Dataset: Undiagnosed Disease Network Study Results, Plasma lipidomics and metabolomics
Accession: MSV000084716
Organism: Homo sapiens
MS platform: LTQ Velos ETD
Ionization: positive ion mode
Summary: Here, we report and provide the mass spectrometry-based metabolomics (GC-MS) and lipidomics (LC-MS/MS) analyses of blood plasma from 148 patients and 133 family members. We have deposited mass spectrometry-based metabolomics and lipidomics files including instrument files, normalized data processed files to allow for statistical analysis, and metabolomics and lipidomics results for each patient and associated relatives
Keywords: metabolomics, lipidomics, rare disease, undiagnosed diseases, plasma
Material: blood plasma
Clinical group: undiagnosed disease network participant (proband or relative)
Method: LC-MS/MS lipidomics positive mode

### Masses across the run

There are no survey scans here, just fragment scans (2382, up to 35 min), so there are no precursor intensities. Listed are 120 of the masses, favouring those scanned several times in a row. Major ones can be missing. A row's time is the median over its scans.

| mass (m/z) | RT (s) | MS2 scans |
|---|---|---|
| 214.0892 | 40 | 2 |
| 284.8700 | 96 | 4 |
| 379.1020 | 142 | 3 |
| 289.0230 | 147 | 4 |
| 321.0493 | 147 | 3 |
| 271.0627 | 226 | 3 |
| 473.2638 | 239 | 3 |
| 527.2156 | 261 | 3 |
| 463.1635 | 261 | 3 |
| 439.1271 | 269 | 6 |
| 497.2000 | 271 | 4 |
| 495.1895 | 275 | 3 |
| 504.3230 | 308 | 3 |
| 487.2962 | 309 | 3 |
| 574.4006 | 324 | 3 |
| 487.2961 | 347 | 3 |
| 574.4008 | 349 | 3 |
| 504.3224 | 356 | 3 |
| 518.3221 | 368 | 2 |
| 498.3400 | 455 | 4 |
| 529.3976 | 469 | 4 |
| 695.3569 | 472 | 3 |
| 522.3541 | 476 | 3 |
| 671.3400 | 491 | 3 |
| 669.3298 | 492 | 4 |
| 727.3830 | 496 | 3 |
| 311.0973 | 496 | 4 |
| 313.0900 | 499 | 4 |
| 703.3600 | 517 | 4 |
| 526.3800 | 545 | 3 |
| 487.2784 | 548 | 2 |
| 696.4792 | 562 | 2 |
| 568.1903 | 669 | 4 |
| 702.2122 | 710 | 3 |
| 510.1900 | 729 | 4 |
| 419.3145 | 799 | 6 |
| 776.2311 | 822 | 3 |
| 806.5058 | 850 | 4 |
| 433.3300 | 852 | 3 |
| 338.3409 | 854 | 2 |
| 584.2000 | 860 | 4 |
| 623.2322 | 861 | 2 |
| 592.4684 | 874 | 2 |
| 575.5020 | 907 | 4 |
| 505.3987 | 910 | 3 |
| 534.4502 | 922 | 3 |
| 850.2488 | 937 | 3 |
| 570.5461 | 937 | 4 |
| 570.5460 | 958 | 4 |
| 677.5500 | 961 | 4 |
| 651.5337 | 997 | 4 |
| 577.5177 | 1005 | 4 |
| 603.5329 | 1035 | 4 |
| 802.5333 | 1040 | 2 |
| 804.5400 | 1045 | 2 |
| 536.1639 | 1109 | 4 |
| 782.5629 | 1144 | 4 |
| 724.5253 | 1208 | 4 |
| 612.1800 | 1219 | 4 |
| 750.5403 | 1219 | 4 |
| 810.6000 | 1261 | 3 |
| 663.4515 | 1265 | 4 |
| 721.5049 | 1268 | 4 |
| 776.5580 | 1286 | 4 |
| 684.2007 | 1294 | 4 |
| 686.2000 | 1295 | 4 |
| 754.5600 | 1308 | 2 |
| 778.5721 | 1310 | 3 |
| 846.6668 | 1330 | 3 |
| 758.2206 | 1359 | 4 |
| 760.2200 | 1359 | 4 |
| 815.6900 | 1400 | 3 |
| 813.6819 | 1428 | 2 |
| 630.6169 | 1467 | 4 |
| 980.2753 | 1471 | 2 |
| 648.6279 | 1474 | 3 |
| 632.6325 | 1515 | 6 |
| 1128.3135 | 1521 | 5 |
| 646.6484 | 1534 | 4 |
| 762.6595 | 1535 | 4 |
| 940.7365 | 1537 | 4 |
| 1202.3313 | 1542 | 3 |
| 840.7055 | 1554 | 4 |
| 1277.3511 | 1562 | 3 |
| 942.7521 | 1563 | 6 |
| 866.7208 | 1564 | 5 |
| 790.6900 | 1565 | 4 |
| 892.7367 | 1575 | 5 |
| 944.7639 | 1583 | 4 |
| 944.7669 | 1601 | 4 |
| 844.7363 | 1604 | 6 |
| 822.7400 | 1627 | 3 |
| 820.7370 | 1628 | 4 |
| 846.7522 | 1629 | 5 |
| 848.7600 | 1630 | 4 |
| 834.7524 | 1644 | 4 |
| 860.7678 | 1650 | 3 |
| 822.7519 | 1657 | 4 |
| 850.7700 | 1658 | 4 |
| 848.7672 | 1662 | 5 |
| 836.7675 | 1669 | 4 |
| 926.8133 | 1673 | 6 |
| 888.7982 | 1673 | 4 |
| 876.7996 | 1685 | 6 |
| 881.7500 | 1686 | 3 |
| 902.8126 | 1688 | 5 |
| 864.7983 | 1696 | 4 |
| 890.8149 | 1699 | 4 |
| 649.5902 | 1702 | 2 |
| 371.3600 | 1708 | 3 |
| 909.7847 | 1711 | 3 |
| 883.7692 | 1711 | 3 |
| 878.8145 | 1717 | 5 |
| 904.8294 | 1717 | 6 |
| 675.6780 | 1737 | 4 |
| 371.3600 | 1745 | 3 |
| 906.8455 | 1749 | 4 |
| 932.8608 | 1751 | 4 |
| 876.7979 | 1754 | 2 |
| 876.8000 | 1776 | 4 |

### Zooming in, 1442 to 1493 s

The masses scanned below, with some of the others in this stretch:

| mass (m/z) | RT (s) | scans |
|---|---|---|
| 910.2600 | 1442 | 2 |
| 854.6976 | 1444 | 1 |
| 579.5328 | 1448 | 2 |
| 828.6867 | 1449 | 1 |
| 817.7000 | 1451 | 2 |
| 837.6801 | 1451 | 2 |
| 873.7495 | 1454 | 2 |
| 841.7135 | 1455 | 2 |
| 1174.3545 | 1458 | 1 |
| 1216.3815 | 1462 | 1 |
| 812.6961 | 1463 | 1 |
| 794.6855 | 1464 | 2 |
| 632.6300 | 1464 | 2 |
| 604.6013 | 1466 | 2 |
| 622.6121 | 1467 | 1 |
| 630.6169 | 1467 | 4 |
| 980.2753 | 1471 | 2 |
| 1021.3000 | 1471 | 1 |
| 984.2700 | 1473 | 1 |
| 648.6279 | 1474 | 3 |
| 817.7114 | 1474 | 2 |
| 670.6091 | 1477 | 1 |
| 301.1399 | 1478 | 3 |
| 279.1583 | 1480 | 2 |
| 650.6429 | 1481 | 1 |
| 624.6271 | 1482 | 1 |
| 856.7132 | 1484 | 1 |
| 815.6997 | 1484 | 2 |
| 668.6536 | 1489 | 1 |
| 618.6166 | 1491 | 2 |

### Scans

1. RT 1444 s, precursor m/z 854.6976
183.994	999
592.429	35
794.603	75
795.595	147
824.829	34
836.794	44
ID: Likely the lipid PC O-42:3 (C50H96NO7P, [M+H]+). This scan alone may not settle the call. Estimated probability 0.75.

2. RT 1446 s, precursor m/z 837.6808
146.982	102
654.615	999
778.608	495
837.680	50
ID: Likely the lipid SM 42:1;O2 (C47H95N2O6P, [M+Na]+). Estimated probability 0.83.
Assigned peaks:
- 146.982 C2H5NaO4P+
- 778.608 C44H86NNaO6P+
- 837.680 C47H95N2NaO6P+ (precursor)

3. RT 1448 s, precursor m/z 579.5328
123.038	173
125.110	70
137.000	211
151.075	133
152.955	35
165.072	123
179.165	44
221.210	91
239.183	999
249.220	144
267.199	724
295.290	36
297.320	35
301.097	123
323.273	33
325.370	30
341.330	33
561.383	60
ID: Composition C37H71O4+; not identified further. This scan alone may not settle the call.

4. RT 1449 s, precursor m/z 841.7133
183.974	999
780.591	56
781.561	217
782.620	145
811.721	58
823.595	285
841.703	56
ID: Best ion formula, uncertain: C49H98N2O6P+. This scan alone may not settle the call.

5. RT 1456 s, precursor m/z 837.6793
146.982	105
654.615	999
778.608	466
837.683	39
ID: Likely the lipid SM 42:1;O2 (C47H95N2O6P, [M+Na]+). Estimated probability 0.83.
Assigned peaks:
- 146.982 C2H5NaO4P+
- 778.608 C44H86NNaO6P+
- 837.683 C47H95N2NaO6P+ (precursor)

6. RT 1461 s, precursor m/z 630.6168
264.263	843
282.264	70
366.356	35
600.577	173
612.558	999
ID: Best ion formula, uncertain: C42H80NO2+. Much of the strong signal is not assigned to this ion.

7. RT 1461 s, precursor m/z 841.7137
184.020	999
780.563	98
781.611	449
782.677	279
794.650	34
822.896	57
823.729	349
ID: Best ion formula, uncertain: C49H98N2O6P+. This scan alone may not settle the call.

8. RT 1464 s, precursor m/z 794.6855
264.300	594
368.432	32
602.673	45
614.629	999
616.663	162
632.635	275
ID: Best ion formula, uncertain: C48H92NO7+.

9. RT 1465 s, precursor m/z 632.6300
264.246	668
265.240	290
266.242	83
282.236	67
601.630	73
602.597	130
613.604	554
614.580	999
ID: Composition C42H82NO2+; not identified further. This scan alone may not settle the call. Much of the strong signal is not assigned to this ion.

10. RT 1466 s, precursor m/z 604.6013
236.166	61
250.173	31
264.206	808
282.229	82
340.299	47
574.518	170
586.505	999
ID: Best ion formula, uncertain: C40H78NO2+. This scan alone may not settle the call. Much of the strong signal is not assigned to this ion.

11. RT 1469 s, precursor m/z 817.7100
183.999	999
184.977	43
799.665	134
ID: Best ion formula, uncertain: C47H98N2O6P+. This scan alone may not settle the call.

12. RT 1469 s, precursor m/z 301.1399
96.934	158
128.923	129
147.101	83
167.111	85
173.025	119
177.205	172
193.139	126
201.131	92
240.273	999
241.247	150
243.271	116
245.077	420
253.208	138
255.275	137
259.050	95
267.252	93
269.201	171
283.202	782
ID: Best ion formula, uncertain: C16H22NaO4+.

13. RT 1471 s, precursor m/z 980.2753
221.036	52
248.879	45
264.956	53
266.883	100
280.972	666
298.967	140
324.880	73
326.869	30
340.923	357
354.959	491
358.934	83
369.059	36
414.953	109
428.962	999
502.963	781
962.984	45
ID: Likely formula C45H51NO22 ([M+Na]+, ion C45H51NNaO22+). This scan alone may not settle the call. Estimated probability 0.87.

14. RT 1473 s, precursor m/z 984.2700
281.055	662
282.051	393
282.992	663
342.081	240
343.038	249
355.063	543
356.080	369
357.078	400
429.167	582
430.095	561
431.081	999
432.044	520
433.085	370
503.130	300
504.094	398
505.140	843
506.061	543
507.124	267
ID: Likely siloxane background ion. This scan alone may not settle the call. Estimated probability 0.87.

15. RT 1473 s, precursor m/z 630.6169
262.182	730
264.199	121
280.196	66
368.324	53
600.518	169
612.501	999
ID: Composition C42H80NO2+; not identified further. This scan alone may not settle the call. Much of the strong signal is not assigned to this ion.

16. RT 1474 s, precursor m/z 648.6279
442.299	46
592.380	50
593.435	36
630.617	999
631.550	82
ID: Best ion formula, uncertain: C42H82NO3+. Estimated probability 0.79. Class: Sphingolipids.
Assigned peaks:
- 630.617 C42H80NO2+

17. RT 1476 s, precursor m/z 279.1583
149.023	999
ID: Likely formula C16H22O4 ([M+H]+, ion C16H23O4+). Estimated probability 0.77. Class: Benzene and substituted derivatives.
Assigned peaks:
- 149.023 C8H5O3+
Structure candidates for C16H22O4 [M+H]+, most likely first:
- Dibutyl phthalate, CCCCOC(=O)c1ccccc1C(=O)OCCCC (27%)
- Diisobutyl phthalate, CC(C)COC(=O)c1ccccc1C(=O)OCC(C)C (6%)
- Octyl hydrogen phthalate, CCCCCCCCOC(=O)c1ccccc1C(=O)O (5%)
- none of these (62%)

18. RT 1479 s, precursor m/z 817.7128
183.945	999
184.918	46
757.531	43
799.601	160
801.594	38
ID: Best ion formula, uncertain: C47H98N2O6P+. This scan alone may not settle the call. Much of the strong signal is not assigned to this ion.

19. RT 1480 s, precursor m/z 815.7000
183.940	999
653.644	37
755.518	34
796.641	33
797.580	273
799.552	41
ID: Best ion formula, uncertain: C47H96N2O6P+. This scan alone may not settle the call. Much of the strong signal is not assigned to this ion.

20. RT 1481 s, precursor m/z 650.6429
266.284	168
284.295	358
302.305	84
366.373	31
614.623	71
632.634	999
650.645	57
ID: A weak lead: Cer 42:1;O2, C42H83NO3, [M+H]+. Estimated probability 0.67.
Assigned peaks:
- 266.284 C18H36N+
- 284.295 C18H38NO+
- 302.305 C18H40NO2+
- 614.623 C42H80NO+
- 632.634 C42H82NO2+
- 650.645 C42H84NO3+ (precursor)

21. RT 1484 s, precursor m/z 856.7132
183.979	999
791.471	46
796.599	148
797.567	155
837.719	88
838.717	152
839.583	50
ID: Likely formula C50H98NO7P ([M+H]+, ion C50H99NO7P+). This scan alone may not settle the call. Estimated probability 0.75.

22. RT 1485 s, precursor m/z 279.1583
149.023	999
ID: Likely formula C16H22O4 ([M+H]+, ion C16H23O4+). Estimated probability 0.88. Class: Benzene and substituted derivatives.
Assigned peaks:
- 149.023 C8H5O3+
Structure candidates for C16H22O4 [M+H]+, most likely first:
- Dibutyl phthalate, CCCCOC(=O)c1ccccc1C(=O)OCCCC (29%)
- Diisobutyl phthalate, CC(C)COC(=O)c1ccccc1C(=O)OCC(C)C (7%)
- Octyl hydrogen phthalate, CCCCCCCCOC(=O)c1ccccc1C(=O)O (7%)
- none of these (57%)

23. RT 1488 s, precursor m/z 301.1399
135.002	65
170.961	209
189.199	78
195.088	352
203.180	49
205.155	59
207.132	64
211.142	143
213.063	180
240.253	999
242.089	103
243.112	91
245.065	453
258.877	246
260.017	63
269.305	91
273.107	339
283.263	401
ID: Best ion formula, uncertain: C16H22NaO4+. This scan alone may not settle the call.

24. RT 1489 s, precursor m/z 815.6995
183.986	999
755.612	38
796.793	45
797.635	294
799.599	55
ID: Composition C47H96N2O6P+; not identified further. This scan alone may not settle the call.

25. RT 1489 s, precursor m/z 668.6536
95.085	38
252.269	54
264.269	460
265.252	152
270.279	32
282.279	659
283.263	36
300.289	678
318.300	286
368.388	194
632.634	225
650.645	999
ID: Likely the lipid Cer 42:0;O3 (C42H85NO4, [M+H]+). Estimated probability 0.72.
Assigned peaks:
- 252.269 C17H34N+
- 264.269 C18H34N+
- 265.252 C18H33O+
- 282.279 C18H36NO+
- 300.289 C18H38NO2+
- 318.300 C18H40NO3+
- 368.388 C24H50NO+
- 632.634 C42H82NO2+
- 650.645 C42H84NO3+

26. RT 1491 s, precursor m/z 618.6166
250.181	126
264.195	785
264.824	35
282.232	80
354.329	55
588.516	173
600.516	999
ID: Composition C41H80NO2+; not identified further. This scan alone may not settle the call. Much of the strong signal is not assigned to this ion.

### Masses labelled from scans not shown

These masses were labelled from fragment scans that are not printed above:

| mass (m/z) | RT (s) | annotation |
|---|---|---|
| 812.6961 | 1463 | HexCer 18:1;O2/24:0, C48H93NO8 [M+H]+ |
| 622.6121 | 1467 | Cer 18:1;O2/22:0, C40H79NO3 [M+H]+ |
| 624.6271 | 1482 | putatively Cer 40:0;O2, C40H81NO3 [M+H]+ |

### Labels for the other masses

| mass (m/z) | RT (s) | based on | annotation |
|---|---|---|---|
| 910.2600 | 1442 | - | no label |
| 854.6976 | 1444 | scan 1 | likely PC O-42:3, C50H96NO7P [M+H]+ |
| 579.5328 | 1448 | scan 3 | probably C37H71O4+ |
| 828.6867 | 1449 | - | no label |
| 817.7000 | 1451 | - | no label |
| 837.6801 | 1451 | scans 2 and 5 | likely SM 42:1;O2, C47H95N2O6P [M+Na]+ |
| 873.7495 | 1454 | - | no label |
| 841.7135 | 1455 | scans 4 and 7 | tentatively C49H98N2O6P+ |
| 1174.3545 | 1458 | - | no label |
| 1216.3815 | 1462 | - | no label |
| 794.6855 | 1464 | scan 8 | tentatively C48H92NO7+ |
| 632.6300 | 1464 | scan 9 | probably C42H82NO2+ (the spectrum may be mixed) |
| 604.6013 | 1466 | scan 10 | tentatively C40H78NO2+ (the spectrum may be mixed) |
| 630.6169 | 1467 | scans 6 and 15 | tentatively C42H80NO2+ (the spectrum may be mixed) |
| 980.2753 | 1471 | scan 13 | probably C45H51NO22 [M+Na]+ |
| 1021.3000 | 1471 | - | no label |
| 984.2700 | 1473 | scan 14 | probably a siloxane background ion |
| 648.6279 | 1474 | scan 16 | tentatively C42H82NO3+ |
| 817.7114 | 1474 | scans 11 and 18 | tentatively C47H98N2O6P+ |
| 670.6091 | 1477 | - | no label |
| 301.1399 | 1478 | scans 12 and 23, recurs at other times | tentatively C16H22NaO4+ (perhaps background, or a peak's tail) |
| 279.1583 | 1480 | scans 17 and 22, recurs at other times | probably C16H22O4 [M+H]+ (perhaps background, or a peak's tail) |
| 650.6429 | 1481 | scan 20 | tentatively Cer 42:1;O2, C42H83NO3 [M+H]+ |
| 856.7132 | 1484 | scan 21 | probably C50H98NO7P [M+H]+ |
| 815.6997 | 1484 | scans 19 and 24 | tentatively C47H96N2O6P+ (the spectrum may be mixed) |
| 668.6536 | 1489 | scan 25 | likely Cer 42:0;O3, C42H85NO4 [M+H]+ |
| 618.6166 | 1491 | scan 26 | probably C41H80NO2+ (the spectrum may be mixed) |